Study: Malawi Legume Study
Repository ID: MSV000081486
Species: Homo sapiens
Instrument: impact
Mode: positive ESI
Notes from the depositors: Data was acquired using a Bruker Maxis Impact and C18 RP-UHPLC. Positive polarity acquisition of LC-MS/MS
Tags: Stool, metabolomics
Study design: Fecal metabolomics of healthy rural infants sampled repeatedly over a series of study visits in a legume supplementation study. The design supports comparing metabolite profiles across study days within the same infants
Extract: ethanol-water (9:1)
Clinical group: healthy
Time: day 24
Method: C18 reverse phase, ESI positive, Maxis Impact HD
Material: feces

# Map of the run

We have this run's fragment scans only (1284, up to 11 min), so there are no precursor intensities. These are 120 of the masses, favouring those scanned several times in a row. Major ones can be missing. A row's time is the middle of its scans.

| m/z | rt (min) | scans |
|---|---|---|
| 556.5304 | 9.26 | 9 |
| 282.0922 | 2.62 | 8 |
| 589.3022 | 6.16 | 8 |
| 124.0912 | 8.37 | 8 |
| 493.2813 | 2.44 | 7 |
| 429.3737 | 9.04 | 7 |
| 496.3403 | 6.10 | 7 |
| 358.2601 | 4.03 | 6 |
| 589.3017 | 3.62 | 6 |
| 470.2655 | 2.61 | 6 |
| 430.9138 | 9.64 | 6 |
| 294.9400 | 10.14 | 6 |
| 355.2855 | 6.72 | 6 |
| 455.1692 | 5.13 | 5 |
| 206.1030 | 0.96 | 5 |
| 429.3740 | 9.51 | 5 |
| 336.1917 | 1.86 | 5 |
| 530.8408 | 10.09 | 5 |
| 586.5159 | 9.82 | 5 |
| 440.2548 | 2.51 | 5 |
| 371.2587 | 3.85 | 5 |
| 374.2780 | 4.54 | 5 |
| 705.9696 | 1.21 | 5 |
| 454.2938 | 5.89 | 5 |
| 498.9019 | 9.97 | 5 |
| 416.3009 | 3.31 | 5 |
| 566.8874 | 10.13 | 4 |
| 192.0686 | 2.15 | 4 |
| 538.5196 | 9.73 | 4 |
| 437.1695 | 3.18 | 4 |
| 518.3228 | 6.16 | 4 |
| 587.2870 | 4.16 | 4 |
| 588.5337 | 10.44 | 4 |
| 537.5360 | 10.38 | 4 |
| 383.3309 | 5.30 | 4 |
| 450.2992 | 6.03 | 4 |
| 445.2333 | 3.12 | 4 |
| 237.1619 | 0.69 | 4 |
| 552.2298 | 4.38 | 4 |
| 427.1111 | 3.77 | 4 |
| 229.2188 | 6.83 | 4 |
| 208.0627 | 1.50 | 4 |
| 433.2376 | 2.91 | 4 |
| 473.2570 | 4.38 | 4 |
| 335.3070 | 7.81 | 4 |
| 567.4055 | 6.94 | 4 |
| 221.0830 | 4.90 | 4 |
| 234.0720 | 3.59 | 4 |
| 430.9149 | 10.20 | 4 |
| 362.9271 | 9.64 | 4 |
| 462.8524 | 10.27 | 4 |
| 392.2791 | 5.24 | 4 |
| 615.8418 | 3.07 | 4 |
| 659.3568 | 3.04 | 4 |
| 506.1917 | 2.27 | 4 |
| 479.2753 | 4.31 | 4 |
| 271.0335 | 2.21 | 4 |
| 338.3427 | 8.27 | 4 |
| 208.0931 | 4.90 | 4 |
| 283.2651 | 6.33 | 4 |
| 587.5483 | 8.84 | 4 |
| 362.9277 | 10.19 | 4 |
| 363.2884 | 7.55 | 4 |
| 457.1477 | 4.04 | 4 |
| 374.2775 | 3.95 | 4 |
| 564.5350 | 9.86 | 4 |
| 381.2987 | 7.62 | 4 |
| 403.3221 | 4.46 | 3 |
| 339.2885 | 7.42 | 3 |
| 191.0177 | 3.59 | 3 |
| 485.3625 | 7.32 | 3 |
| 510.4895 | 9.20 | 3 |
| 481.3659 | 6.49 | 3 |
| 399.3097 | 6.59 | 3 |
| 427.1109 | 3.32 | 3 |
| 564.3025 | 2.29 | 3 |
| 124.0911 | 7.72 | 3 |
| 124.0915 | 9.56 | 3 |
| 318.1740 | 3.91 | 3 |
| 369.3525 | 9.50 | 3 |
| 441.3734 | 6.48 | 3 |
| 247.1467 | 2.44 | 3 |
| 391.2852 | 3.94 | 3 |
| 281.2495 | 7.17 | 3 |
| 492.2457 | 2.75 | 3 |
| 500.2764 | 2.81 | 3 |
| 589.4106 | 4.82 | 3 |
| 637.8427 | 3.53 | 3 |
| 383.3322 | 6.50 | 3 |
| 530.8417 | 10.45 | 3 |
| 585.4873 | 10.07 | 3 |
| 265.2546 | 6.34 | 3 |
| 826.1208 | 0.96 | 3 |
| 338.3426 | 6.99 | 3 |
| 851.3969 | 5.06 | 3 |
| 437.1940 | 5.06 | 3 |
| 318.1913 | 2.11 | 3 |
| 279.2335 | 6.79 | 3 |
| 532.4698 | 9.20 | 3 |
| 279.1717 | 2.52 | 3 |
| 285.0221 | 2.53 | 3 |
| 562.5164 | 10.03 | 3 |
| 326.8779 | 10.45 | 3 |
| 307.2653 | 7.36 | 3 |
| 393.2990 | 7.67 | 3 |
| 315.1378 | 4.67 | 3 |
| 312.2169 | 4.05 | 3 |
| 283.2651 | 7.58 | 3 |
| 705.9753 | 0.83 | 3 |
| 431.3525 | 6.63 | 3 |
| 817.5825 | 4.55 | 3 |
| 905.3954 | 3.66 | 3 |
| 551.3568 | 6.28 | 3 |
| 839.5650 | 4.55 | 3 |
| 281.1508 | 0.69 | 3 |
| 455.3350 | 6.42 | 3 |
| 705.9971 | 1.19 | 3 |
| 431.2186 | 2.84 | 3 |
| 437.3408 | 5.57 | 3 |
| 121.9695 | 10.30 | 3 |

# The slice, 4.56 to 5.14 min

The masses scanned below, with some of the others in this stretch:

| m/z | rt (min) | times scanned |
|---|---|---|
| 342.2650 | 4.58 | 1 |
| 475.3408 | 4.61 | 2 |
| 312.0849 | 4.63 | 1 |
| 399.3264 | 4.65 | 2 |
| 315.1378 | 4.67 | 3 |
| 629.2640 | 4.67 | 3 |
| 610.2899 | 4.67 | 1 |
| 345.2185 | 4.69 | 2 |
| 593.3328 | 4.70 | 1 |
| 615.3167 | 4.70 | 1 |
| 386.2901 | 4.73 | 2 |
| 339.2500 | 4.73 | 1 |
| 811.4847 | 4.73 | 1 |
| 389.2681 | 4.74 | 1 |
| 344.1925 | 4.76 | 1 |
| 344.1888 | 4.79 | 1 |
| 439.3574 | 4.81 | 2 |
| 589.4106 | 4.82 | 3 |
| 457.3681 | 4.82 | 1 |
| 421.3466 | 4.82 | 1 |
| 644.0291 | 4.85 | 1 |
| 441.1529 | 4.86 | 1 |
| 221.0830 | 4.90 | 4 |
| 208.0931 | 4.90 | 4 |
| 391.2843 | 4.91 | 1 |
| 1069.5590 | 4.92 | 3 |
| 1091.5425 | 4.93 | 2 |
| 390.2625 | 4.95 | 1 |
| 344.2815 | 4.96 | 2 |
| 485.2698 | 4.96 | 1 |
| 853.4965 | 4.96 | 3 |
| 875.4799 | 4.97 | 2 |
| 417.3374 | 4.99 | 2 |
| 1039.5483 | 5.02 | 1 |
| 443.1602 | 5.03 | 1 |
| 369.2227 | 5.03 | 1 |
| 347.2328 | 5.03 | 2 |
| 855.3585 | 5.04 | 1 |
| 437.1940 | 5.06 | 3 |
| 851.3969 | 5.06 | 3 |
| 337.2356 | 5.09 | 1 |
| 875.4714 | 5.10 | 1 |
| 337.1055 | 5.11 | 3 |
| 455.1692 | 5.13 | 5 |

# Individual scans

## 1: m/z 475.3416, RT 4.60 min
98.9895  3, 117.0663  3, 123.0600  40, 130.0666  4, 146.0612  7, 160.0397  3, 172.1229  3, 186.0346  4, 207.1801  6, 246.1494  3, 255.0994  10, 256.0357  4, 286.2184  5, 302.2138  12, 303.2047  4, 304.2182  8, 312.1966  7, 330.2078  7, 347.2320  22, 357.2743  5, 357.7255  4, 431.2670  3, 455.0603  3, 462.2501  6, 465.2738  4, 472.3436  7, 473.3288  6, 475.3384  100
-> Best ion formula, uncertain: C29H47O5+. This scan alone may not settle the call.

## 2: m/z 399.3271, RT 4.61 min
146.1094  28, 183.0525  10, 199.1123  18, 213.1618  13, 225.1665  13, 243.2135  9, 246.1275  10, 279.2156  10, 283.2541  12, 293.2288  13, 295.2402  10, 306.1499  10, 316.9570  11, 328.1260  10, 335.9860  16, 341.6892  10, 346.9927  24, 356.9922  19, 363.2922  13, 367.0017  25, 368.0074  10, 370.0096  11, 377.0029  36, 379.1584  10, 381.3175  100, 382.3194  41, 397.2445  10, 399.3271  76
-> The ion is C27H43O2+.

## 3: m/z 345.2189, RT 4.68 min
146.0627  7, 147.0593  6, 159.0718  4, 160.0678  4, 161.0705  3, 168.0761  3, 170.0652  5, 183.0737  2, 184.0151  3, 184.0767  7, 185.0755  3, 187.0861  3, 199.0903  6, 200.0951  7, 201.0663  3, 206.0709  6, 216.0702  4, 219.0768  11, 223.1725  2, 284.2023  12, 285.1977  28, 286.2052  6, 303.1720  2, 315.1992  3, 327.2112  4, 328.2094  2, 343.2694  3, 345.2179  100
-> Likely formula C20H28N2O3 ([M+H]+, ion C20H29N2O3+). This scan alone may not settle the call.
Peaks:
  m/z 161.0705 C9H9N2O+ (C11H20O2 lost)
  m/z 184.0767 C12H10NO+ (C8H19NO2 lost)
  m/z 187.0861 C11H11N2O+ (C9H18O2 lost)
  m/z 201.0663 C11H9N2O2+ (C9H20O lost)
  m/z 219.0768 C11H11N2O3+ (C9H18 lost)
  m/z 284.2023 C19H26NO+ (CH3NO2 lost)
  m/z 285.1977 C18H25N2O+ (C2H4O2 lost)
  m/z 303.1720 C17H23N2O3+ (C3H6 lost)
  m/z 345.2179 precursor

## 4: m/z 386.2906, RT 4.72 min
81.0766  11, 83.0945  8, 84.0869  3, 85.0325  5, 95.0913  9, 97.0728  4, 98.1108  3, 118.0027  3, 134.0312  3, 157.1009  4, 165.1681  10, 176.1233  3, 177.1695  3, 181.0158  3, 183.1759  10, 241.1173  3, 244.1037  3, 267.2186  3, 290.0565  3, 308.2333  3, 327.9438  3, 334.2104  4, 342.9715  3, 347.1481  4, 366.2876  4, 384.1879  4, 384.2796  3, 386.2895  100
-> Best ion formula, uncertain: C21H40NO5+. This scan alone may not settle the call.

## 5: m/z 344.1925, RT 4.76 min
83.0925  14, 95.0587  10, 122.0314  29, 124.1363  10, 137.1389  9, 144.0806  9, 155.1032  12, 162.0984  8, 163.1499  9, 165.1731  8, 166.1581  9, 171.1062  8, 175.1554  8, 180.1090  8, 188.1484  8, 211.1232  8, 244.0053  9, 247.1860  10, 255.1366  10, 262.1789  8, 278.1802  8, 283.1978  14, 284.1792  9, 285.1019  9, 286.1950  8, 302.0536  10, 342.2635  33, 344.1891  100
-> By mass alone: 144.0806 C10H10N+. No formula scored well. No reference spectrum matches.

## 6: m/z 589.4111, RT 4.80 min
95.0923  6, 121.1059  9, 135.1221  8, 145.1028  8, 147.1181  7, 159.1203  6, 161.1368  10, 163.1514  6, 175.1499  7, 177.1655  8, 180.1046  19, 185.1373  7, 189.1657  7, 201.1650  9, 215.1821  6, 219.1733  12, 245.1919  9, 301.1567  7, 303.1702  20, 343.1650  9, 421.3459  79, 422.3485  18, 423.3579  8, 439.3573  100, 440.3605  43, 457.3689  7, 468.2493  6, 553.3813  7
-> The ion is C35H57O7+. This scan alone may not settle the call.
Peaks:
  m/z 147.1181 C11H15+
  m/z 201.1650 C15H21+
  m/z 219.1733 C15H23O+
  m/z 245.1919 C17H25O+
  m/z 301.1567 C22H21O+
  m/z 421.3459 C30H45O+ (C5H12O6 lost)
  m/z 439.3573 C30H47O2+ (C5H10O5 lost)
  m/z 457.3689 C30H49O3+ (C5H8O4 lost)

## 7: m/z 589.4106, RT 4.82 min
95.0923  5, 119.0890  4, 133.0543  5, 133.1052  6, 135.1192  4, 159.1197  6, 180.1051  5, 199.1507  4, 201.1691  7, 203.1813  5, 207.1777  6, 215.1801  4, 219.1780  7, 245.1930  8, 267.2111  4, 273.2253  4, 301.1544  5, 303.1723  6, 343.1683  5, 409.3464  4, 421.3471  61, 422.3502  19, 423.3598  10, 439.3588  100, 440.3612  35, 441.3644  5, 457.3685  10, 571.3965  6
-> The ion is C35H57O7+. This scan alone may not settle the call.
Peaks:
  m/z 215.1801 C16H23+
  m/z 267.2111 C20H27+
  m/z 303.1723 C22H23O+
  m/z 421.3471 C30H45O+ (C5H12O6 lost)
  m/z 423.3598 C30H47O+ (C5H10O6 lost)
  m/z 439.3588 C30H47O2+ (C5H10O5 lost)
  m/z 457.3685 C30H49O3+ (C5H8O4 lost)
  m/z 571.3965 C35H55O6+ (H2O lost)

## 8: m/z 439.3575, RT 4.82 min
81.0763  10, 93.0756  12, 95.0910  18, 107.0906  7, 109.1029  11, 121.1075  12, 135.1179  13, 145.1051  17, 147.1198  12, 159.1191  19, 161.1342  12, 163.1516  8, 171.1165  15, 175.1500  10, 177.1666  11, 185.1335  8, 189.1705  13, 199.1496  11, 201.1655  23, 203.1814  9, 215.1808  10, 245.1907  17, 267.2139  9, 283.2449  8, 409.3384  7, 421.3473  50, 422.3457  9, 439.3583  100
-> The ion is C30H47O2+.

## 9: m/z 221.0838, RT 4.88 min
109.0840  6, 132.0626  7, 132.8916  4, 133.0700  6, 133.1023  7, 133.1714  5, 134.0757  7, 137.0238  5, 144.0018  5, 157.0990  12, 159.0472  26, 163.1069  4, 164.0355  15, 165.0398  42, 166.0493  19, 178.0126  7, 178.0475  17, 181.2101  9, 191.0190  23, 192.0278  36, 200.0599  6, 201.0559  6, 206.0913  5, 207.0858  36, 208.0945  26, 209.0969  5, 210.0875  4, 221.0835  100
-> By mass alone: 133.1023 C10H13+. No formula scored well. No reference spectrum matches.

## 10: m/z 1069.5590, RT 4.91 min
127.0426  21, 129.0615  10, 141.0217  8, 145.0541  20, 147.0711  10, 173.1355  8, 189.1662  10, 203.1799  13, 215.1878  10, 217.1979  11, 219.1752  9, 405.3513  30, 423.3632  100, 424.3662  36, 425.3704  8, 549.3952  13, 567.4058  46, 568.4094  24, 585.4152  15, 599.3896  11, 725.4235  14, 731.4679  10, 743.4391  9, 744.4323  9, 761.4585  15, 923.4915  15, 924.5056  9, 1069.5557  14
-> The ion is C54H85O21+. This scan alone may not settle the call.

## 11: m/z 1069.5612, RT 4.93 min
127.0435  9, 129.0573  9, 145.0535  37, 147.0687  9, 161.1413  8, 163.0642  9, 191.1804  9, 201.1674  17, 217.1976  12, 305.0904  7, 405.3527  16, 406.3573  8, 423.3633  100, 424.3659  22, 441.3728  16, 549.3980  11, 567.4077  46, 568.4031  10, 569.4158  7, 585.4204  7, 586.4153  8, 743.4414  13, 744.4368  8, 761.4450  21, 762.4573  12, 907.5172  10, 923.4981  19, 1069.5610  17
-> [M+H]+ of C54H84O21; probably Soyasaponin bg, CC1=C(O)C(=O)CC(OC2CC(C)(C)CC3C4=CCC5C6(C)CCC(OC7OC(C(=O)O)C(O)C(O)C7OC7OC(CO)C(O)C(O)C7OC7OC(C)C(O)C(O)C7O)C(C)(CO)C6CCC5(C)C4(C)CCC23C)O1 or a near isomer. This scan alone may not settle the call.
Peaks:
  m/z 191.1804 C14H23+
  m/z 405.3527 C30H45+
  m/z 423.3633 C30H47O+
  m/z 441.3728 C30H49O2+
  m/z 761.4450 C42H65O12+
  m/z 923.4981 C48H75O17+ (C6H10O4 lost)
  m/z 1069.5610 precursor

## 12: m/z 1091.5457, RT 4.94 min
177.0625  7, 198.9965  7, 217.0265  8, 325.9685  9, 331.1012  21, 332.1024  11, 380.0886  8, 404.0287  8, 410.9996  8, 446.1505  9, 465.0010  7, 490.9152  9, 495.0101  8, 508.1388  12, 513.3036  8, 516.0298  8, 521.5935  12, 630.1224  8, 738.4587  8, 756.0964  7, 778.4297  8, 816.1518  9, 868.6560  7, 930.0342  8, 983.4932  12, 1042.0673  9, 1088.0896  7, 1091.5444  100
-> Appears at about the same time as scan 11, and together they fit one molecule, C54H84O21, as [M+H]+ there and [M+Na]+ here. [M+Na]+ of C54H84O21; probably Soyasaponin bg, CC1=C(O)C(=O)CC(OC2CC(C)(C)CC3C4=CCC5C6(C)CCC(OC7OC(C(=O)O)C(O)C(O)C7OC7OC(CO)C(O)C(O)C7OC7OC(C)C(O)C(O)C7O)C(C)(CO)C6CCC5(C)C4(C)CCC23C)O1 or a near isomer. This scan alone may not settle the call.

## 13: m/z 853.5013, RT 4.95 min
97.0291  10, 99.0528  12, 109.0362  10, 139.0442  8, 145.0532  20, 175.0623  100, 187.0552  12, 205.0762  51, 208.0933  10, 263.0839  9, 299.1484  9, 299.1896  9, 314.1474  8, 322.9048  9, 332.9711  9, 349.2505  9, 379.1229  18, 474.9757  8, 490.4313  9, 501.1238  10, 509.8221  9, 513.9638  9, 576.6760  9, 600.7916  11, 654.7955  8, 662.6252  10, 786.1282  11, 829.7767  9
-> Best ion formula, uncertain: C45H73O15+. This scan alone may not settle the call. Much of the strong signal is not assigned to this ion.

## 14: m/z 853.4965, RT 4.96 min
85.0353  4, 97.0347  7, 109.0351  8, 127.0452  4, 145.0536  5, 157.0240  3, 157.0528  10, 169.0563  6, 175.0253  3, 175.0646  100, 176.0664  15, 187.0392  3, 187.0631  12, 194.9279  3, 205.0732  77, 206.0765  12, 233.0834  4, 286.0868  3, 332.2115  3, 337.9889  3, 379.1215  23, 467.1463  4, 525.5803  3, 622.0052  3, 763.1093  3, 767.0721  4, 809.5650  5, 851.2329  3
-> Best ion formula, uncertain: C45H73O15+. This scan alone may not settle the call. Much of the strong signal is not assigned to this ion.

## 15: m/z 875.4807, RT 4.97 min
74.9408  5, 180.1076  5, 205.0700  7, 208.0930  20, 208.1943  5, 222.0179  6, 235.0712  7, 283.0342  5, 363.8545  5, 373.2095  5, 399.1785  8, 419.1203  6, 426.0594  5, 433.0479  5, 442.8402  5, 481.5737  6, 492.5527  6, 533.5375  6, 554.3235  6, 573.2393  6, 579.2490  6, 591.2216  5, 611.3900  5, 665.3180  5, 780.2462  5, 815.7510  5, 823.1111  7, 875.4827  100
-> Best ion formula, uncertain: C45H72NaO15+. This scan alone may not settle the call.

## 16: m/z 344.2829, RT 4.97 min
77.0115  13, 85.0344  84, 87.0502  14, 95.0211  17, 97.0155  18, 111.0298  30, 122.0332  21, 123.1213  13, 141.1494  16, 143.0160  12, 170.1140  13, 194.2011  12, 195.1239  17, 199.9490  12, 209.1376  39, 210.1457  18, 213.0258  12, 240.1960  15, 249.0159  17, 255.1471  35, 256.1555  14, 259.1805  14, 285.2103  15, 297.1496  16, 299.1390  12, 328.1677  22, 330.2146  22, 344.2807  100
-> Best ion formula, uncertain: C19H38NO4+. This scan alone may not settle the call.

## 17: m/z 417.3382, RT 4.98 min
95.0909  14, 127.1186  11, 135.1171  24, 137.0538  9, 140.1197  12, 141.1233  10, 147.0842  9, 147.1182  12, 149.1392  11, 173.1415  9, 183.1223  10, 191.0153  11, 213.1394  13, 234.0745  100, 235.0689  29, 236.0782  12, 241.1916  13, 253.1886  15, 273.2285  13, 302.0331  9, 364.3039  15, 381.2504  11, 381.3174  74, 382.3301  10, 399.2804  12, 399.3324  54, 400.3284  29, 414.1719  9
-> Best ion formula, uncertain: C27H45O3+. Much of the strong signal is not assigned to this ion.

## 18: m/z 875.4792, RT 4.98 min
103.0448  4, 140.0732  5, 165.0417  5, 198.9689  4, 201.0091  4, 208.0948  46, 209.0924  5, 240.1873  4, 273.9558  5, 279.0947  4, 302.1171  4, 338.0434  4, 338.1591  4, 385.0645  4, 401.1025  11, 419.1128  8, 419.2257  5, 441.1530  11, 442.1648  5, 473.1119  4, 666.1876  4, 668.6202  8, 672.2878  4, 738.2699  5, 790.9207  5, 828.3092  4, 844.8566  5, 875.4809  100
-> Best ion formula, uncertain: C45H72NaO15+. This scan alone may not settle the call.
Peaks:
  m/z 209.0924 C13H14NaO+
  m/z 875.4809 precursor

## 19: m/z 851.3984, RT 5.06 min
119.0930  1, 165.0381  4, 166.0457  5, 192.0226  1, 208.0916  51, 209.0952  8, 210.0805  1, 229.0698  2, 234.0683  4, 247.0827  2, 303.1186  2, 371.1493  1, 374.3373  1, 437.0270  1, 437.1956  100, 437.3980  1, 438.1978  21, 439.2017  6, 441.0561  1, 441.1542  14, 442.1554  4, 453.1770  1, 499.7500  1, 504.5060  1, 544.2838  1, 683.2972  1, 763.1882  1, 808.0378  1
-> Best ion formula, uncertain: C48H60NaO12+. This scan alone may not settle the call.

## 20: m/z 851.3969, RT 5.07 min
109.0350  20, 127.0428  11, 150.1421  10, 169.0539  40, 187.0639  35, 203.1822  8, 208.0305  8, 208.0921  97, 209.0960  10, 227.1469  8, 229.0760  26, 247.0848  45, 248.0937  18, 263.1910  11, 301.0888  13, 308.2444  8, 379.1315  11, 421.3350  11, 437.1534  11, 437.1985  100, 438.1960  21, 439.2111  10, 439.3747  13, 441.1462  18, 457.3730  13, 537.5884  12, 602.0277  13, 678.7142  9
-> Best ion formula, uncertain: C48H60NaO12+. This scan alone may not settle the call.

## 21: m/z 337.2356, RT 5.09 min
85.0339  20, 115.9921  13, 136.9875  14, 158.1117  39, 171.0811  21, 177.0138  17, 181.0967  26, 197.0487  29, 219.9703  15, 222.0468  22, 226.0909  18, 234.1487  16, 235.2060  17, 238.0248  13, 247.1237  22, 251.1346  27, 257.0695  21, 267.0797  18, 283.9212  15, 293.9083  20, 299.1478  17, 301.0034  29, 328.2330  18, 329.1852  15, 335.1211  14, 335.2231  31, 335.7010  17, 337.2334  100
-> Best ion formula, uncertain: C20H33O4+. This scan alone may not settle the call.

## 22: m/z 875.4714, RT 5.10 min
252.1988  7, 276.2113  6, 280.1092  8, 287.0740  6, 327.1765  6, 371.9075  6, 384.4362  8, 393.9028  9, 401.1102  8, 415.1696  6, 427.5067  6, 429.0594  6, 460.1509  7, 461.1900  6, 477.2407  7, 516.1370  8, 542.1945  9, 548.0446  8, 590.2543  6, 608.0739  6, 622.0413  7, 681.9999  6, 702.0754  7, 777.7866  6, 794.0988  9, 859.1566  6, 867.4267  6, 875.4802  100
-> Best ion formula, uncertain: C45H72NaO15+. This scan alone may not settle the call.

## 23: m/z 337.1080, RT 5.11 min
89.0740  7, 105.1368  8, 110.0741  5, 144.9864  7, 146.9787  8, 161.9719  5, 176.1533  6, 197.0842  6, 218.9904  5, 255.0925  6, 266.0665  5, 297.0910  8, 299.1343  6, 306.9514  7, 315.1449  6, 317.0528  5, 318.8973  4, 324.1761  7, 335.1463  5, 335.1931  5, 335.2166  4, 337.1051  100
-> The ion is C20H17O5+. This scan alone may not settle the call.

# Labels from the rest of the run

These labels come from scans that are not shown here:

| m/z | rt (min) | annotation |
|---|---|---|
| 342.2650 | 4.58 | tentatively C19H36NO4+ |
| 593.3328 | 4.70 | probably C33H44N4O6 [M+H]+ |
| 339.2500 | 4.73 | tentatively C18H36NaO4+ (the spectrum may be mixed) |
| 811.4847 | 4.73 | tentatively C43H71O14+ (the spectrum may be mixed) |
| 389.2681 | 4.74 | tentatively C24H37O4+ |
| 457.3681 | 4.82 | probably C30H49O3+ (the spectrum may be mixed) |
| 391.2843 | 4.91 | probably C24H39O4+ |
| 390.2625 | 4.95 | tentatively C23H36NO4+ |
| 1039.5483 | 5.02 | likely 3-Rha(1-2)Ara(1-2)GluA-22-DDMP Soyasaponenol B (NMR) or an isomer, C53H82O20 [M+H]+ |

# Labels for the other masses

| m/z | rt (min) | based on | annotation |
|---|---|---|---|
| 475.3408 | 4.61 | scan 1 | tentatively C29H47O5+ |
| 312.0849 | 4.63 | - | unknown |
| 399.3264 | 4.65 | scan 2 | probably C27H43O2+ |
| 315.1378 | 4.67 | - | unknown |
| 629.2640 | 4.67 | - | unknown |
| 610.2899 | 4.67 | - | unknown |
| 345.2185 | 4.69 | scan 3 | probably C20H28N2O3 [M+H]+ |
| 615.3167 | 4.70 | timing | probably [M+Na]+ of the molecule that gives 593.3328 (C33H44N4O6) |
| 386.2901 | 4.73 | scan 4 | tentatively C21H40NO5+ |
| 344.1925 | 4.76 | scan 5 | unknown |
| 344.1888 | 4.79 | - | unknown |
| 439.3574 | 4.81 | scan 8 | probably C30H47O2+ |
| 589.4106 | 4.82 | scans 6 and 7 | probably C35H57O7+ |
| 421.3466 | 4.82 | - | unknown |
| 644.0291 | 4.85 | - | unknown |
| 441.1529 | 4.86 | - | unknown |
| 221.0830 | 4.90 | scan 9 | unknown |
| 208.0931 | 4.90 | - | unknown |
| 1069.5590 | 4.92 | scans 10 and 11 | likely Soyasaponin bg or an isomer, C54H84O21 [M+H]+ |
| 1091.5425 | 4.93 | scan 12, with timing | probably [M+Na]+ of the molecule that gives 1069.5590 (likely Soyasaponin bg or an isomer) |
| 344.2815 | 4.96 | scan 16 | tentatively C19H38NO4+ |
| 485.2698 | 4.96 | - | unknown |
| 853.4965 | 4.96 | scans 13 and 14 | tentatively C45H73O15+ (the spectrum may be mixed) |
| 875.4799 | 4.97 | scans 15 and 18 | tentatively C45H72NaO15+ |
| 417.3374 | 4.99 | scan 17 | tentatively C27H45O3+ (the spectrum may be mixed) |
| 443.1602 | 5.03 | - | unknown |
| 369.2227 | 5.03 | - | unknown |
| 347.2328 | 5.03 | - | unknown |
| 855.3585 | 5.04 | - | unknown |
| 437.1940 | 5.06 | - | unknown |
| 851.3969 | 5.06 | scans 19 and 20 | tentatively C48H60NaO12+ |
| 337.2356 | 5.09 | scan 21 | tentatively C20H33O4+ |
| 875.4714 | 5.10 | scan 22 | tentatively C45H72NaO15+ |
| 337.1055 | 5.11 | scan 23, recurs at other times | probably C20H17O5+ (perhaps background, or a peak's tail) |
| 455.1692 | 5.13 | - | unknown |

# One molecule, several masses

- At 4.70 min, 2 masses probably come from one molecule, C33H44N4O6: 593.3328 [M+H]+ and 615.3167 [M+Na]+.
- At 4.92 min, 2 masses probably come from one molecule, likely Soyasaponin bg or an isomer (C54H84O21): 1069.5590 [M+H]+ and 1091.5425 [M+Na]+.